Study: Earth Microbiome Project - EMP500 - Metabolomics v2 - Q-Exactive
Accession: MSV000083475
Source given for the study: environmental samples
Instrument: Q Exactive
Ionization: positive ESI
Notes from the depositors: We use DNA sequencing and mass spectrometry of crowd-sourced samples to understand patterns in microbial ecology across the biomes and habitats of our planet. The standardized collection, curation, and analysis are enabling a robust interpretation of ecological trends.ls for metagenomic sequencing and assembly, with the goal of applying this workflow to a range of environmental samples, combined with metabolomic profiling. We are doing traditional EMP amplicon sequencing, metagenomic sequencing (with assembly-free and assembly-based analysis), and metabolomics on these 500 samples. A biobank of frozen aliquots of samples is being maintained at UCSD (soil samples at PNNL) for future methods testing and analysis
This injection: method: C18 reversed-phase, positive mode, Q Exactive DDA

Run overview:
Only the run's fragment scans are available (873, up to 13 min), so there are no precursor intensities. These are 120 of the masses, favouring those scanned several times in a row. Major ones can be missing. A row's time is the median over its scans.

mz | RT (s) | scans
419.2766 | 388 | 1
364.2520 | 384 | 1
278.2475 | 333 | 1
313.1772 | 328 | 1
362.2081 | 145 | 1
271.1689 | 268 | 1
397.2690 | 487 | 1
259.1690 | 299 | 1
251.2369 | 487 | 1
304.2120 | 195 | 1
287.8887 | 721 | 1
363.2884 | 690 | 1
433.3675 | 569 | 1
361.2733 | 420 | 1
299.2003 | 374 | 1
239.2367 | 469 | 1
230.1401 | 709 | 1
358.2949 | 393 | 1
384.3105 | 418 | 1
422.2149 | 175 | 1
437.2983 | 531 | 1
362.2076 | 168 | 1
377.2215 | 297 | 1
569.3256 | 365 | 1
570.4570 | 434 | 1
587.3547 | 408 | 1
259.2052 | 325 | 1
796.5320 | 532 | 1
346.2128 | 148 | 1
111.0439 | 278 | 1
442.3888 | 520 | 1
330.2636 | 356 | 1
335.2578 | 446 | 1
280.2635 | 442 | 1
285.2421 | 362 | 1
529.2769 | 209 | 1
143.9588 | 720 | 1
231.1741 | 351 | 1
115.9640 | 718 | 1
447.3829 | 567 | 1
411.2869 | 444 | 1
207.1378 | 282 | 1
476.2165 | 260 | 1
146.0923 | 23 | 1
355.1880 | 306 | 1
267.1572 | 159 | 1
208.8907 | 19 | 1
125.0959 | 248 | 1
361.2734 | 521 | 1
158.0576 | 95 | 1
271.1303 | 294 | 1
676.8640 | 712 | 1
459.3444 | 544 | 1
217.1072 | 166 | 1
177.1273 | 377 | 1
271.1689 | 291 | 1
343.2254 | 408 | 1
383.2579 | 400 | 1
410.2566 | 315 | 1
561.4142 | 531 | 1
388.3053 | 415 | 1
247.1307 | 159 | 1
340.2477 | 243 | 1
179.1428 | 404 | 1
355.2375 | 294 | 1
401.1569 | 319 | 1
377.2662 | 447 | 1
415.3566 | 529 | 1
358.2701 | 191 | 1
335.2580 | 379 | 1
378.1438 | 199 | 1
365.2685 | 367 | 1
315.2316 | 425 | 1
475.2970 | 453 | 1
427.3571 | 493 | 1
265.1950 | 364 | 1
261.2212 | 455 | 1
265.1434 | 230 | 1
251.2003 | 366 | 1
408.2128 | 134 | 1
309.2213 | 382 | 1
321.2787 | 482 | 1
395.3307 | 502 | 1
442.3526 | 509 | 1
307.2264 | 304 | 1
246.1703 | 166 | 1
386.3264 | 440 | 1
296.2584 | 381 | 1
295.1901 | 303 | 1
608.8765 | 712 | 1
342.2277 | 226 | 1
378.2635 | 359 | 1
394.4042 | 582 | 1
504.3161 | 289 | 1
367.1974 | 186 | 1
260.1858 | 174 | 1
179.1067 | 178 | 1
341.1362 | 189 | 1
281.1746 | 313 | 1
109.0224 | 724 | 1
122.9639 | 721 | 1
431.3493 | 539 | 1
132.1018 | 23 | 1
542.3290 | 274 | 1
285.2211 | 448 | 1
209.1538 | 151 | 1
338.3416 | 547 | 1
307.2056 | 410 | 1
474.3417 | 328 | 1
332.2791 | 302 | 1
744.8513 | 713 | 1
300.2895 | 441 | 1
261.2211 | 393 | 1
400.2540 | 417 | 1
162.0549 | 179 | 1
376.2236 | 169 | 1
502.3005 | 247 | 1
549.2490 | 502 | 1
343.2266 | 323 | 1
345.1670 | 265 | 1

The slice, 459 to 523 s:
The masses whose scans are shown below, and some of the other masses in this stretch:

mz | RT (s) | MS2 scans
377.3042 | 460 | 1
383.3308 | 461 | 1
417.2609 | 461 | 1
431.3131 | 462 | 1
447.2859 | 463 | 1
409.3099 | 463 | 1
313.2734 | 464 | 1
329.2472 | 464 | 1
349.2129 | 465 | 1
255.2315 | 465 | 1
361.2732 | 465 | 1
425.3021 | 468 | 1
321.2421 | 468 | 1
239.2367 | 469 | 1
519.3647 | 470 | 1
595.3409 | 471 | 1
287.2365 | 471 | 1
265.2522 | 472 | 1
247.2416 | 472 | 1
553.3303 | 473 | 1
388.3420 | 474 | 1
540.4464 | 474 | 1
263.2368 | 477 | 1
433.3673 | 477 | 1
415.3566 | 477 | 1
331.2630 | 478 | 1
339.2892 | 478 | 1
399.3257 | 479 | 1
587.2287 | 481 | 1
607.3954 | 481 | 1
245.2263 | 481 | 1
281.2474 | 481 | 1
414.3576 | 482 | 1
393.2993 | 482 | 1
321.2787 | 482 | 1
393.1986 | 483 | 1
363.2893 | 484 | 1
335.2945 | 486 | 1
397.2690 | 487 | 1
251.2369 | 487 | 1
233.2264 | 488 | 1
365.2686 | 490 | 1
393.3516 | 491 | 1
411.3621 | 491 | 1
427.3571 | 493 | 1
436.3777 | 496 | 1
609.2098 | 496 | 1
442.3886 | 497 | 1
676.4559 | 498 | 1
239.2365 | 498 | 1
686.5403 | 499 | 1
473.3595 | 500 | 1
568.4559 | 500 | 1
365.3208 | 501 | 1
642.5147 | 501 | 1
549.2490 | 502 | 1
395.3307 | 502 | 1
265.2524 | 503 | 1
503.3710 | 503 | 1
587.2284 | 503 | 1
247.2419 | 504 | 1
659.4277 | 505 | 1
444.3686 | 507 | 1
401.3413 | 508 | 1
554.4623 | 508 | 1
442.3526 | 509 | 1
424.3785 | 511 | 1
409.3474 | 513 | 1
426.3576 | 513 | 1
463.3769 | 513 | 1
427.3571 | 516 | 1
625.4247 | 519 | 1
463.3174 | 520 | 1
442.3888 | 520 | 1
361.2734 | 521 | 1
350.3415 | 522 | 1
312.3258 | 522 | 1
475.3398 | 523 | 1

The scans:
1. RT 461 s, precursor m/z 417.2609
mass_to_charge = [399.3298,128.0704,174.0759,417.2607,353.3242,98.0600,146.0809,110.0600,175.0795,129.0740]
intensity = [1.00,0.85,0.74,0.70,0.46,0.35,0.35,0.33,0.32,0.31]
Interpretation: Best ion formula, uncertain: C21H33N6O3+.
Peaks:
- 417.2607 precursor
- 146.0809 C6H12NO3+
- 128.0704 C6H10NO2+
- 110.0600 C6H8NO+
- 98.0600 C5H8NO+
Candidates for C21H32N6O3 [M+H]+, with the chance of each:
- efegatran, CNC(Cc1ccccc1)C(=O)N1CCCC1C(=O)NC(C=O)CCCN=C(N)N: 0.46
- none of these: 0.54

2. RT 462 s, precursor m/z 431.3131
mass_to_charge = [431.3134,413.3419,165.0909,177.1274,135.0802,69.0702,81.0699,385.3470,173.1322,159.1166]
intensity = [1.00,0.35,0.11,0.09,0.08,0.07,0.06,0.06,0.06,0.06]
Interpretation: Best ion formula, uncertain: C25H44NaO4+. Another ion of the same compound would help confirm this.
Peaks:
- 431.3134 precursor
- 177.1274 C12H17O+
- 173.1322 C13H17+
- 165.0909 C10H13O2+
- 159.1166 C12H15+
- 135.0802 C9H11O+
- 81.0699 C6H9+
- 69.0702 C5H9+

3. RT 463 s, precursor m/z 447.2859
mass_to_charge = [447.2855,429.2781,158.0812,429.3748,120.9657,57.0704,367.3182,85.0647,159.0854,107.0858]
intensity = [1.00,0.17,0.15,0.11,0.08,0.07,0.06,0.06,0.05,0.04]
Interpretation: Best ion formula, uncertain: C21H45NaO6P+. A better scan would help confirm this.

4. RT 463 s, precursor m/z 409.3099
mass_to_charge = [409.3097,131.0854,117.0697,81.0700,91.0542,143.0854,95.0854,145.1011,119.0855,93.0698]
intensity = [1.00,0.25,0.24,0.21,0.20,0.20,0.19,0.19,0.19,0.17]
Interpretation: Ion formula C28H41O2+; adduct and structure open. A better scan would help confirm this.
Peaks:
- 409.3097 precursor
- 145.1011 C11H13+
- 143.0854 C11H11+
- 131.0854 C10H11+
- 119.0855 C9H11+
- 117.0697 C9H9+
- 95.0854 C7H11+
- 93.0698 C7H9+
- 91.0542 C7H7+
- 81.0700 C6H9+

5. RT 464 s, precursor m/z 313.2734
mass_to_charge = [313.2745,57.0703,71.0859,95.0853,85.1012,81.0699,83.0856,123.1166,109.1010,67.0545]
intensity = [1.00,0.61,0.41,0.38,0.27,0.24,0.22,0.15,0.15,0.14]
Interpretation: Ion formula C19H37O3+; adduct and structure open. Class: Glycerolipids.
Peaks:
- 313.2745 precursor
- 123.1166 C9H15+
- 109.1010 C8H13+
- 95.0853 C7H11+
- 85.1012 C6H13+
- 83.0856 C6H11+
- 81.0699 C6H9+
- 71.0859 C5H11+
- 67.0545 C5H7+
- 57.0703 C4H9+

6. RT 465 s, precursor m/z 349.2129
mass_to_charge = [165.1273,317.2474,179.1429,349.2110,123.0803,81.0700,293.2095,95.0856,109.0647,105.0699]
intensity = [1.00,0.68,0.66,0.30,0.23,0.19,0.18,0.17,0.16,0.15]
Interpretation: By mass alone: 165.1273 C11H17O+, 123.0803 C8H11O+, 109.0647 C7H9O+, 105.0699 C8H9+, 95.0856 C7H11+, 81.0700 C6H9+. No formula scored well. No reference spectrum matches.

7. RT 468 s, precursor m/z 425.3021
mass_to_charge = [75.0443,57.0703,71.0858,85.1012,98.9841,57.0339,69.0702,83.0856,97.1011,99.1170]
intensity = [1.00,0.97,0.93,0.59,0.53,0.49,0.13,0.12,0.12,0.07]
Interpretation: A weak lead: LPA O-18:0, C21H45O6P, [M+H]+.
Peaks:
- 99.1170 C7H15+
- 98.9841 H4O4P+
- 97.1011 C7H13+
- 85.1012 C6H13+
- 83.0856 C6H11+
- 75.0443 C3H7O2+
- 71.0858 C5H11+
- 69.0702 C5H9+
- 57.0703 C4H9+
- 57.0339 C3H5O+

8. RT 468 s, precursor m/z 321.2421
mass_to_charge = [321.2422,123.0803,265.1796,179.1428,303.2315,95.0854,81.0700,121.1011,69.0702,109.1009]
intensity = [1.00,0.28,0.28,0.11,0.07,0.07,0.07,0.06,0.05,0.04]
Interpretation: A weak lead: FA 20:4;O, C20H32O3, [M+H]+.
Peaks:
- 321.2422 precursor
- 303.2315 C20H31O2+
- 265.1796 C16H25O3+
- 179.1428 C12H19O+
- 123.0803 C8H11O+
- 121.1011 C9H13+
- 109.1009 C8H13+
- 95.0854 C7H11+
- 81.0700 C6H9+
- 69.0702 C5H9+

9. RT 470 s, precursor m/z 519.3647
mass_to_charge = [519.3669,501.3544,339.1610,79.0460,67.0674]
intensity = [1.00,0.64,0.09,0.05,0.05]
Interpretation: Best ion formula, uncertain: C29H52NaO6+.
Peaks:
- 519.3669 precursor
- 501.3544 C29H50NaO5+

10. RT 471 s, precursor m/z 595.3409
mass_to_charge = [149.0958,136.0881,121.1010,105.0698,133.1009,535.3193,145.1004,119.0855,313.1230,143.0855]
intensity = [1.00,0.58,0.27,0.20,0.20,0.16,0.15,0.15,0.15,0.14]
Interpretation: Losses from the precursor: C2H4O2 to 535.3193. Candidate ion formulas, none certain: C39H47O5+ 0.66. If C39H47O5+: peaks explained: 535.3193 C37H43O3+, 313.1230 C22H17O2+, 149.0958 C10H13O+, 145.1004 C11H13+, 143.0855 C11H11+, 133.1009 C10H13+, 121.1010 C9H13+, 119.0855 C9H11+, 105.0698 C8H9+. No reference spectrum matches.

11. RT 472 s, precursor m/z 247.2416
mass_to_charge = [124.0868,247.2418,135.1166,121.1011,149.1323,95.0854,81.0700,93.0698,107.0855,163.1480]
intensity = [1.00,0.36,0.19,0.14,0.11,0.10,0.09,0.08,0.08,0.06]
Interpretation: Ion formula C18H31+; adduct and structure open. Much of the strong signal is not assigned to this ion.

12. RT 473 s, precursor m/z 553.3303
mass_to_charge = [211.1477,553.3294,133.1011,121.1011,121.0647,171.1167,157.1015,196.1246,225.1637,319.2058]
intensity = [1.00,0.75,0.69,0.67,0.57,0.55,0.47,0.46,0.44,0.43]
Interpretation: Candidate ion formulas, none certain: C37H45O4+ 0.69. If right, neutral C37H44O4, [M+H]+. If C37H45O4+: fragments: 319.2058 C23H27O+, 225.1637 C17H21+, 211.1477 C16H19+, 171.1167 C13H15+, 157.1015 C12H13+, 133.1011 C10H13+, 121.1011 C9H13+, 121.0647 C8H9O+. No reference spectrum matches.

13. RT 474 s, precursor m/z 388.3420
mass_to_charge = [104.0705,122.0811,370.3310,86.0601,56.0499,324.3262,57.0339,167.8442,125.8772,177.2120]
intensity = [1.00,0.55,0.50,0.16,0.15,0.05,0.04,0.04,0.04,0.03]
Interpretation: C22H46NO4+; most likely C22H45NO4 as [M+H]+. No structure assigned. Class: Fatty Acyls.
Peaks:
- 370.3310 C22H44NO3+
- 324.3262 C21H42NO+
- 122.0811 C4H12NO3+
- 104.0705 C4H10NO2+
- 86.0601 C4H8NO+
- 57.0339 C3H5O+
- 56.0499 C3H6N+
Candidates for C22H45NO4 [M+H]+, with the chance of each:
- [bis(2-hydroxyethyl)amino] octadecanoate, CCCCCCCCCCCCCCCCCC(=O)ON(CCO)CCO: 0.17
- [2-amino-3-hydroxy-2-(hydroxymethyl)propyl] octadecanoate, CCCCCCCCCCCCCCCCCC(=O)OCC(N)(CO)CO: 0.15
- none of these: 0.68

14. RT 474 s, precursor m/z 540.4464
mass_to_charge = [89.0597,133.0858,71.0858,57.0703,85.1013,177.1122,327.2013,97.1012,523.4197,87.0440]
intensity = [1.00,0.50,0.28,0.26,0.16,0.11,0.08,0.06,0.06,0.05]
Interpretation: [M+NH4]+ of C28H58O8; a weak lead is CCCCCCCCCCCCCCOCCOCCOCCOCCOCCOCCOCCO or something close to it. Class: Organooxygen compounds.
Peaks:
- 523.4197 C28H59O8+
- 327.2013 C14H31O8+
- 97.1012 C7H13+
- 87.0440 C4H7O2+
- 85.1013 C6H13+
- 71.0858 C5H11+
- 57.0703 C4H9+

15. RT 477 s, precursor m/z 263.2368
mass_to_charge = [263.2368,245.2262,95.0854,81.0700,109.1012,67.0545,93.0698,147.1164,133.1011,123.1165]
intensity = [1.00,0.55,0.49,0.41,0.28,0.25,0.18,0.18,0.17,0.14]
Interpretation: Ion formula C18H31O+; adduct and structure open.
Peaks:
- 263.2368 precursor
- 245.2262 C18H29+
- 147.1164 C11H15+
- 133.1011 C10H13+
- 123.1165 C9H15+
- 109.1012 C8H13+
- 95.0854 C7H11+
- 93.0698 C7H9+
- 81.0700 C6H9+
- 67.0545 C5H7+

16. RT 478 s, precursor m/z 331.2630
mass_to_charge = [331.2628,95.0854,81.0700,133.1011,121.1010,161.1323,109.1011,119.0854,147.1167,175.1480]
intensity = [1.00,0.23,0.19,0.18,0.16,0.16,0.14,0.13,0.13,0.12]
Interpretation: A weak lead: FA 22:4;O, C22H36O3, [M+H-H2O]+.
Peaks:
- 331.2628 precursor
- 175.1480 C13H19+
- 161.1323 C12H17+
- 147.1167 C11H15+
- 133.1011 C10H13+
- 121.1010 C9H13+
- 119.0854 C9H11+
- 109.1011 C8H13+
- 95.0854 C7H11+
- 81.0700 C6H9+

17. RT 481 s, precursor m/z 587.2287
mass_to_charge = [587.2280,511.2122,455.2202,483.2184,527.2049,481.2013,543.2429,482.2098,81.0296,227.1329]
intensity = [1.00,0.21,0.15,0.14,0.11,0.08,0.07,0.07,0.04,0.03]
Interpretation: C35H31N4O5+; most likely C35H30N4O5 as [M+H]+. No structure assigned. Class: Tetrapyrroles and derivatives.
Peaks:
- 587.2280 precursor
- 511.2122 C33H27N4O2+
- 483.2184 C32H27N4O+

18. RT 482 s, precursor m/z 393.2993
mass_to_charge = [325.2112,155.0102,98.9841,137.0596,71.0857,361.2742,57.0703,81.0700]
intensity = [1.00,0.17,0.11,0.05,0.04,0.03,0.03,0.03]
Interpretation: Best ion formula, uncertain: C24H41O4+. A better scan would help confirm this. Much of the strong signal is not assigned to this ion.

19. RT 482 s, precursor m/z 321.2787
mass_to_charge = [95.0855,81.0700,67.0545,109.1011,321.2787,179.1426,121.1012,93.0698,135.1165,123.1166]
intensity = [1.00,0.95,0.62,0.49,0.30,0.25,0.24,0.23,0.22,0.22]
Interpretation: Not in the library, but it fragments like FA 18:3 offset by +42.0470 = +C3H6. (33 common, 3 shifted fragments) That gives C21H36O2 ([M+H]+). Most simply C3H6 more (longer chain), position undetermined. The link is tentative.
Peaks:
- 321.2787 precursor
- 179.1426 C12H19O+
- 135.1165 C10H15+
- 123.1166 C9H15+
- 121.1012 C9H13+
- 109.1011 C8H13+
- 95.0855 C7H11+
- 93.0698 C7H9+
- 81.0700 C6H9+
- 67.0545 C5H7+

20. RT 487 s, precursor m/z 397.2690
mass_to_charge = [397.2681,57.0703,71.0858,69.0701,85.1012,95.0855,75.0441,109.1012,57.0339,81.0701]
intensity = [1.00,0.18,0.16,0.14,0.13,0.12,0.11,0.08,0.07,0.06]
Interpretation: By mass alone: 109.1012 C8H13+, 95.0855 C7H11+, 85.1012 C6H13+, 81.0701 C6H9+, 75.0441 C3H7O2+, 71.0858 C5H11+, 69.0701 C5H9+, 57.0703 C4H9+, 57.0339 C3H5O+. Candidate ion formulas, none certain: C21H37N2O5+ 0.46. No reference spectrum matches.

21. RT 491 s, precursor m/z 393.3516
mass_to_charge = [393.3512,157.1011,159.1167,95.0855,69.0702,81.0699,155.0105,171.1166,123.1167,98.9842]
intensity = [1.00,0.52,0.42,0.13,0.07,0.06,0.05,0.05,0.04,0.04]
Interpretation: Best ion formula, uncertain: C29H45+. Another ion of the same compound would help confirm this.
Peaks:
- 393.3512 precursor
- 171.1166 C13H15+
- 159.1167 C12H15+
- 157.1011 C12H13+
- 123.1167 C9H15+
- 95.0855 C7H11+
- 81.0699 C6H9+
- 69.0702 C5H9+

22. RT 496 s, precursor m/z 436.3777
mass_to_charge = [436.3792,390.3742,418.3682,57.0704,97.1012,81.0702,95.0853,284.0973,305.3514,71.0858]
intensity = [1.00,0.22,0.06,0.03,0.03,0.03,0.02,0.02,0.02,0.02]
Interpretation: Ion formula C27H50NO3+; adduct and structure open.

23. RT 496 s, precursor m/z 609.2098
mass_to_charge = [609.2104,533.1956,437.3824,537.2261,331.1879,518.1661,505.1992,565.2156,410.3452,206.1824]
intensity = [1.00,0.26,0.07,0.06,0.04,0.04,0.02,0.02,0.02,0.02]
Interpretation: Best ion formula, uncertain: C35H30N4NaO5+. Another ion of the same compound would help confirm this.

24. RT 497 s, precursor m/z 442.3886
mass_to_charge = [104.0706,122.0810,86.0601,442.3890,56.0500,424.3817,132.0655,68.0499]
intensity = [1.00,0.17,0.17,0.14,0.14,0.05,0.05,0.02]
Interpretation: C26H52NO4+; most likely C26H51NO4 as [M+H]+. No structure assigned. Class: Fatty Acyls.
Peaks:
- 442.3890 precursor
- 132.0655 C5H10NO3+
- 122.0810 C4H12NO3+
- 104.0706 C4H10NO2+
- 86.0601 C4H8NO+
- 56.0500 C3H6N+

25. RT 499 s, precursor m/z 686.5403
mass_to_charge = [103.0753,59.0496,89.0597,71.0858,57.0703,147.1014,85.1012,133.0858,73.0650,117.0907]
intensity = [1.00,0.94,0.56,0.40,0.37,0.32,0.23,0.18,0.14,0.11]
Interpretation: C35H76NO11+; most likely C35H72O11 as [M+NH4]+. No structure assigned. Class: Organooxygen compounds.
Peaks:
- 147.1014 C7H15O3+
- 133.0858 C6H13O3+
- 117.0907 C6H13O2+
- 103.0753 C5H11O2+
- 89.0597 C4H9O2+
- 85.1012 C6H13+
- 73.0650 C4H9O+
- 71.0858 C5H11+
- 59.0496 C3H7O+
- 57.0703 C4H9+
Candidates for C35H72O11 [M+NH4]+, with the chance of each:
- CCCCCCCCCCCCCCOCCOCCOCCOCCOCCOCCOCCOCCOCCOCCOC (in silico): 0.19
- CCCCCCCCCCCCCCCOCCOCCOCCOCCOCCOCCOCCOCCOCCOCCO: 0.05
- none of these: 0.76

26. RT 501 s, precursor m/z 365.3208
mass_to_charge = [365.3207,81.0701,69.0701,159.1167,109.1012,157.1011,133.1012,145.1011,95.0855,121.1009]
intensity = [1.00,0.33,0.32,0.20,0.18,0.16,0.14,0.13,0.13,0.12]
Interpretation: Candidate ion formulas, none certain: C27H41+ 0.58. If C27H41+: assigned ions: 159.1167 C12H15+, 157.1011 C12H13+, 145.1011 C11H13+, 133.1012 C10H13+, 121.1009 C9H13+, 109.1012 C8H13+, 95.0855 C7H11+, 81.0701 C6H9+, 69.0701 C5H9+. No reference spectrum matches.

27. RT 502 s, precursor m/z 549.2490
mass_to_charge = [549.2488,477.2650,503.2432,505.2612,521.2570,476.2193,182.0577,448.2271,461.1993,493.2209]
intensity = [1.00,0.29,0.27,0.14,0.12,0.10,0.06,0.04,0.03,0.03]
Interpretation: Best ion formula, uncertain: C33H33N4O4+.
Peaks:
- 549.2488 precursor
- 503.2432 C32H31N4O2+
- 477.2650 C31H33N4O+
- 476.2193 C30H28N4O2+•
- 461.1993 C31H27NO3+•
- 448.2271 C31H30NO2+
Candidates for C33H32N4O4 [M+H]+, with the chance of each:
- C=Cc1c(C)c2cc3nc4c5c6[nH]c(cc7nc(cc1[nH]2)C(C)=C7CC)c(C)c6C(=O)OC5(O)C(=O)CCC4C3C: 0.09
- C=CC1=C(C)c2cc3[nH]c(c4c5[nH]c(cc6nc(cc1n2)C(C)=C6CC)c(C)c5C(=O)OC4=O)C(CCC=O)C3C (in silico): 0.05
- none of these: 0.86

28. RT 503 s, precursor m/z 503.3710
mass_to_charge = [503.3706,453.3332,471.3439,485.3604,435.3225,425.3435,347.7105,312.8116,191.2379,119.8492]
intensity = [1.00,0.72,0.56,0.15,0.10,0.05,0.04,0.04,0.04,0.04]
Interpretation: Losses from the precursor: H2O to 485.3604, CH4O to 471.3439. No formula scored well. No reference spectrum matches.

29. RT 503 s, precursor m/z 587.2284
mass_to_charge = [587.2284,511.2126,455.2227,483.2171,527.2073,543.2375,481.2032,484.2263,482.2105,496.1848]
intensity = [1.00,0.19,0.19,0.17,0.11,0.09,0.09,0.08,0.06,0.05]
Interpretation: C35H31N4O5+; most likely C35H30N4O5 as [M+H]+. No structure assigned. Class: Tetrapyrroles and derivatives.
Peaks:
- 587.2284 precursor
- 543.2375 C34H31N4O3+
- 527.2073 C33H27N4O3+
- 511.2126 C33H27N4O2+
- 484.2263 C34H30NO2+
- 482.2105 C34H28NO2+

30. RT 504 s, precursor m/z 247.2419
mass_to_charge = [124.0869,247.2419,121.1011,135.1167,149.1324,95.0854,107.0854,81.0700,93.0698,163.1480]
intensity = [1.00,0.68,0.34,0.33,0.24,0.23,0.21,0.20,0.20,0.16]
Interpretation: Ion formula C18H31+; adduct and structure open.
Peaks:
- 247.2419 precursor
- 163.1480 C12H19+
- 149.1324 C11H17+
- 135.1167 C10H15+
- 121.1011 C9H13+
- 107.0854 C8H11+
- 95.0854 C7H11+
- 93.0698 C7H9+
- 81.0700 C6H9+
Candidates, with the chance of each:
- octadeca-7,9,12-trien-6-ol, CCCCCC=CCC=CC=CC(O)CCCCC as [M+H-H2O]+: 0.16
- octadeca-9,12,15-trien-8-ol, CCC=CCC=CCC=CC(O)CCCCCCC as [M+H-H2O]+: 0.08
- octadeca-3,6,9,12-tetraene, CCC=CCC=CCC=CCC=CCCCCC as [M+H]+: 0.06
- none of these: 0.70

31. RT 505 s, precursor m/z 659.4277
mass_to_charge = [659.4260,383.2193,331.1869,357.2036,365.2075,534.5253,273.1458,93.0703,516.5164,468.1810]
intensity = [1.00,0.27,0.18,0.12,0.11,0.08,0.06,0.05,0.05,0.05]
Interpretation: Best ion formula, uncertain: C40H60NaO6+.
Peaks:
- 659.4260 precursor
- 383.2193 C22H32NaO4+
- 365.2075 C22H30NaO3+
- 357.2036 C20H30NaO4+
- 331.1869 C18H28NaO4+
- 273.1458 C15H22NaO3+
- 93.0703 C7H9+

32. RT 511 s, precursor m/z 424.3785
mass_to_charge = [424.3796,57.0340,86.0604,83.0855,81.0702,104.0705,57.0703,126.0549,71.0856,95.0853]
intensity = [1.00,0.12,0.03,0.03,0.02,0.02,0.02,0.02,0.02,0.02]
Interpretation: Best ion formula, uncertain: C26H50NO3+.
Peaks:
- 424.3796 precursor
- 126.0549 C6H8NO2+
- 104.0705 C4H10NO2+
- 95.0853 C7H11+
- 86.0604 C4H8NO+
- 83.0855 C6H11+
- 81.0702 C6H9+
- 71.0856 C5H11+
- 57.0703 C4H9+
- 57.0340 C3H5O+

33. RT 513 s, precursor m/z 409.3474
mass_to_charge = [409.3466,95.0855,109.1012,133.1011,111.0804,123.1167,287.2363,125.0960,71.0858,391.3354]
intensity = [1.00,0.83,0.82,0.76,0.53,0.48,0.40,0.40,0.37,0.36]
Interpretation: Level 4: C29H45O+.
Peaks:
- 409.3466 precursor
- 391.3354 C29H43+
- 287.2363 C20H31O+
- 133.1011 C10H13+
- 125.0960 C8H13O+
- 123.1167 C9H15+
- 111.0804 C7H11O+
- 109.1012 C8H13+
- 95.0855 C7H11+
- 71.0858 C5H11+

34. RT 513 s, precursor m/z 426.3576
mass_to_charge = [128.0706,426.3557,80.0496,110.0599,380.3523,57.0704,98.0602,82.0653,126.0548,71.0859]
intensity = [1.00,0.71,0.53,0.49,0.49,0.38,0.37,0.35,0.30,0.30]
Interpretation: Ion formula C25H48NO4+; adduct and structure open.
Peaks:
- 426.3557 precursor
- 380.3523 C24H46NO2+
- 128.0706 C6H10NO2+
- 126.0548 C6H8NO2+
- 110.0599 C6H8NO+
- 98.0602 C5H8NO+
- 82.0653 C5H8N+
- 80.0496 C5H6N+
- 71.0859 C5H11+
- 57.0704 C4H9+

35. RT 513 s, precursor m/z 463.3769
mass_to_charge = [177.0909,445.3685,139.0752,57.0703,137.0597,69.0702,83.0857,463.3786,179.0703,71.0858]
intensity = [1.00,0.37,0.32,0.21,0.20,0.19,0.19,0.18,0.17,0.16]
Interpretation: Ion formula C29H51O4+; adduct and structure open.
Peaks:
- 463.3786 precursor
- 445.3685 C29H49O3+
- 179.0703 C10H11O3+
- 177.0909 C11H13O2+
- 139.0752 C8H11O2+
- 137.0597 C8H9O2+
- 83.0857 C6H11+
- 71.0858 C5H11+
- 69.0702 C5H9+
- 57.0703 C4H9+

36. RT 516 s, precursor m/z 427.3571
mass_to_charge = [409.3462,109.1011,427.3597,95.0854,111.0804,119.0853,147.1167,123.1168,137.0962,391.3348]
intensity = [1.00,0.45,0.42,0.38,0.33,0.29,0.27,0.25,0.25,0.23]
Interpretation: Ion formula C29H47O2+; adduct and structure open.
Peaks:
- 427.3597 precursor
- 409.3462 C29H45O+
- 391.3348 C29H43+
- 147.1167 C11H15+
- 137.0962 C9H13O+
- 123.1168 C9H15+
- 119.0853 C9H11+
- 111.0804 C7H11O+
- 109.1011 C8H13+
- 95.0854 C7H11+

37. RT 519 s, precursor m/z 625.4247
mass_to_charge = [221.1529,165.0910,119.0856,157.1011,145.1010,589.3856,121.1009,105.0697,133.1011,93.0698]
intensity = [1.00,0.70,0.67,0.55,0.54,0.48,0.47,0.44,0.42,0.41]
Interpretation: Best ion formula, uncertain: C42H57O4+. Class: Prenol lipids.
Peaks:
- 221.1529 C14H21O2+
- 165.0910 C10H13O2+
- 157.1011 C12H13+
- 145.1010 C11H13+
- 133.1011 C10H13+
- 121.1009 C9H13+
- 119.0856 C9H11+
- 105.0697 C8H9+
- 93.0698 C7H9+

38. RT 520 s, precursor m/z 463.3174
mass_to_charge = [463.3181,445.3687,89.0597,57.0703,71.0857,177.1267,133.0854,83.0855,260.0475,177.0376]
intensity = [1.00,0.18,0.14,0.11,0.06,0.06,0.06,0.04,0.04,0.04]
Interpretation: By mass alone: 133.0854 C6H13O3+, 89.0597 C4H9O2+, 83.0855 C6H11+, 71.0857 C5H11+, 57.0703 C4H9+. No formula scored well. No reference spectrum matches.

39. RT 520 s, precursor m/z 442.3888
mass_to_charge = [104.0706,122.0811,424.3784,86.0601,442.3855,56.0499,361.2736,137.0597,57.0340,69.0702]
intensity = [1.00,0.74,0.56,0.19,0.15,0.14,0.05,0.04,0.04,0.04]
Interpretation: C26H52NO4+; most likely C26H51NO4 as [M+H]+. No structure assigned. Class: Fatty Acyls.
Peaks:
- 442.3855 precursor
- 424.3784 C26H50NO3+
- 137.0597 C8H9O2+
- 122.0811 C4H12NO3+
- 104.0706 C4H10NO2+
- 86.0601 C4H8NO+
- 56.0499 C3H6N+

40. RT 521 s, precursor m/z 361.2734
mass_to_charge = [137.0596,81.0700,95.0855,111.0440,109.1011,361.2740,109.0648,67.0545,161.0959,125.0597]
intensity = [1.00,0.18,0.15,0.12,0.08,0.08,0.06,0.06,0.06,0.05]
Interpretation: Ion formula C23H37O3+; adduct and structure open.
Peaks:
- 361.2740 precursor
- 161.0959 C11H13O+
- 137.0596 C8H9O2+
- 125.0597 C7H9O2+
- 111.0440 C6H7O2+
- 109.1011 C8H13+
- 109.0648 C7H9O+
- 95.0855 C7H11+
- 81.0700 C6H9+
- 67.0545 C5H7+

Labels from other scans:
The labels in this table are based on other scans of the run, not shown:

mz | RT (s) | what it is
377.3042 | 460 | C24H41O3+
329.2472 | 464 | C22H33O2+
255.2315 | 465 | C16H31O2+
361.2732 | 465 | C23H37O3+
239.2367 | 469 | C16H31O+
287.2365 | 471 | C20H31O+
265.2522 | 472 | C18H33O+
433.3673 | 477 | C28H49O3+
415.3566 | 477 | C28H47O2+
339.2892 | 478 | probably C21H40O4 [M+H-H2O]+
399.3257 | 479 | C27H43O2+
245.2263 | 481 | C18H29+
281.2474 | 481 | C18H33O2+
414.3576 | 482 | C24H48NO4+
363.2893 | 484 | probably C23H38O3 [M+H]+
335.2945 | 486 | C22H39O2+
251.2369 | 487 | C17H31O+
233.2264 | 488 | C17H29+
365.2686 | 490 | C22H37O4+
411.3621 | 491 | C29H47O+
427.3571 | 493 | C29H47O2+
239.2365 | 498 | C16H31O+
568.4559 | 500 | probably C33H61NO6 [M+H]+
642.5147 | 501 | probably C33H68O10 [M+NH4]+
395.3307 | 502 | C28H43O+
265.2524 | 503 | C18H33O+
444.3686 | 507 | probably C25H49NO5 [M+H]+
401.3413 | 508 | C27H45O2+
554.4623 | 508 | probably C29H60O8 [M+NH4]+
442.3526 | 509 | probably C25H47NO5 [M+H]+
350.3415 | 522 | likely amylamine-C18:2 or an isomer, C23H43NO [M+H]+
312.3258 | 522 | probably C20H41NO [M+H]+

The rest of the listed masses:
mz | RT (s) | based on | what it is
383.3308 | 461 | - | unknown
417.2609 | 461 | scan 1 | tentatively C21H33N6O3+
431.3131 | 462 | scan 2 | tentatively C25H44NaO4+
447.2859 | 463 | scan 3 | tentatively C21H45NaO6P+
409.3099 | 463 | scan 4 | probably C28H41O2+
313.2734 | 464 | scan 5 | C19H37O3+
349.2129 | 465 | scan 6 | unknown
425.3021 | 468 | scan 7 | tentatively LPA O-18:0, C21H45O6P [M+H]+
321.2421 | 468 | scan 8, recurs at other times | tentatively FA 20:4;O, C20H32O3 [M+H]+ (perhaps background, or a peak's tail)
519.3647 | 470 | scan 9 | tentatively C29H52NaO6+
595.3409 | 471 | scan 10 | unknown
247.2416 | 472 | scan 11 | probably C18H31+ (the spectrum may be mixed)
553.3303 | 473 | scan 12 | unknown
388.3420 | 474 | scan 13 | probably C22H45NO4 [M+H]+
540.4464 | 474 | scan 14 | tentatively CCCCCCCCCCCCCCOCCOCCOCCOCCOCCOCCOCCO or an isomer, C28H58O8 [M+NH4]+, usually a lab contaminant
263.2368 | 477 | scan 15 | C18H31O+
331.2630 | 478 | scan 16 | tentatively FA 22:4;O, C22H36O3 [M+H-H2O]+
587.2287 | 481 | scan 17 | probably C35H30N4O5 [M+H]+
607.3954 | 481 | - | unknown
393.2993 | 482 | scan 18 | tentatively C24H41O4+ (the spectrum may be mixed)
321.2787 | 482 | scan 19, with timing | probably [M+H-2H2O]+ of the molecule that gives 339.2892 (C21H40O4)
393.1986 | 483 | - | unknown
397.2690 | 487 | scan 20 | unknown
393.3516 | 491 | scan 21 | tentatively C29H45+
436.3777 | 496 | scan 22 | probably C27H50NO3+
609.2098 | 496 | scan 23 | tentatively C35H30N4NaO5+
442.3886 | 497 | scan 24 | probably C26H51NO4 [M+H]+
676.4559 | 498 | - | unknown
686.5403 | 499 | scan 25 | probably C35H72O11 [M+NH4]+
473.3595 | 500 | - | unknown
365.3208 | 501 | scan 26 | unknown
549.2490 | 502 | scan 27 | tentatively C33H33N4O4+
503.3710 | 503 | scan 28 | unknown
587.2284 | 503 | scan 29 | probably C35H30N4O5 [M+H]+
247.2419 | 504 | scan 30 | C18H31+
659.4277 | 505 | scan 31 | tentatively C40H60NaO6+
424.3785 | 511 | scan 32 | tentatively C26H50NO3+
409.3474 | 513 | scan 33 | C29H45O+
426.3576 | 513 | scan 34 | C25H48NO4+
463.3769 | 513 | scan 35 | C29H51O4+
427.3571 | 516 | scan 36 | C29H47O2+
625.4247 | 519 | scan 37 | tentatively C42H57O4+
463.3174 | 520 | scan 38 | unknown
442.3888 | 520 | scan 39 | probably C26H51NO4 [M+H]+
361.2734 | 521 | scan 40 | C23H37O3+
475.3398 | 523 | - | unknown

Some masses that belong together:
- At 478 s, 2 masses probably come from one molecule, C21H40O4: 339.2892 [M+H-H2O]+ and 321.2787 [M+H-2H2O]+.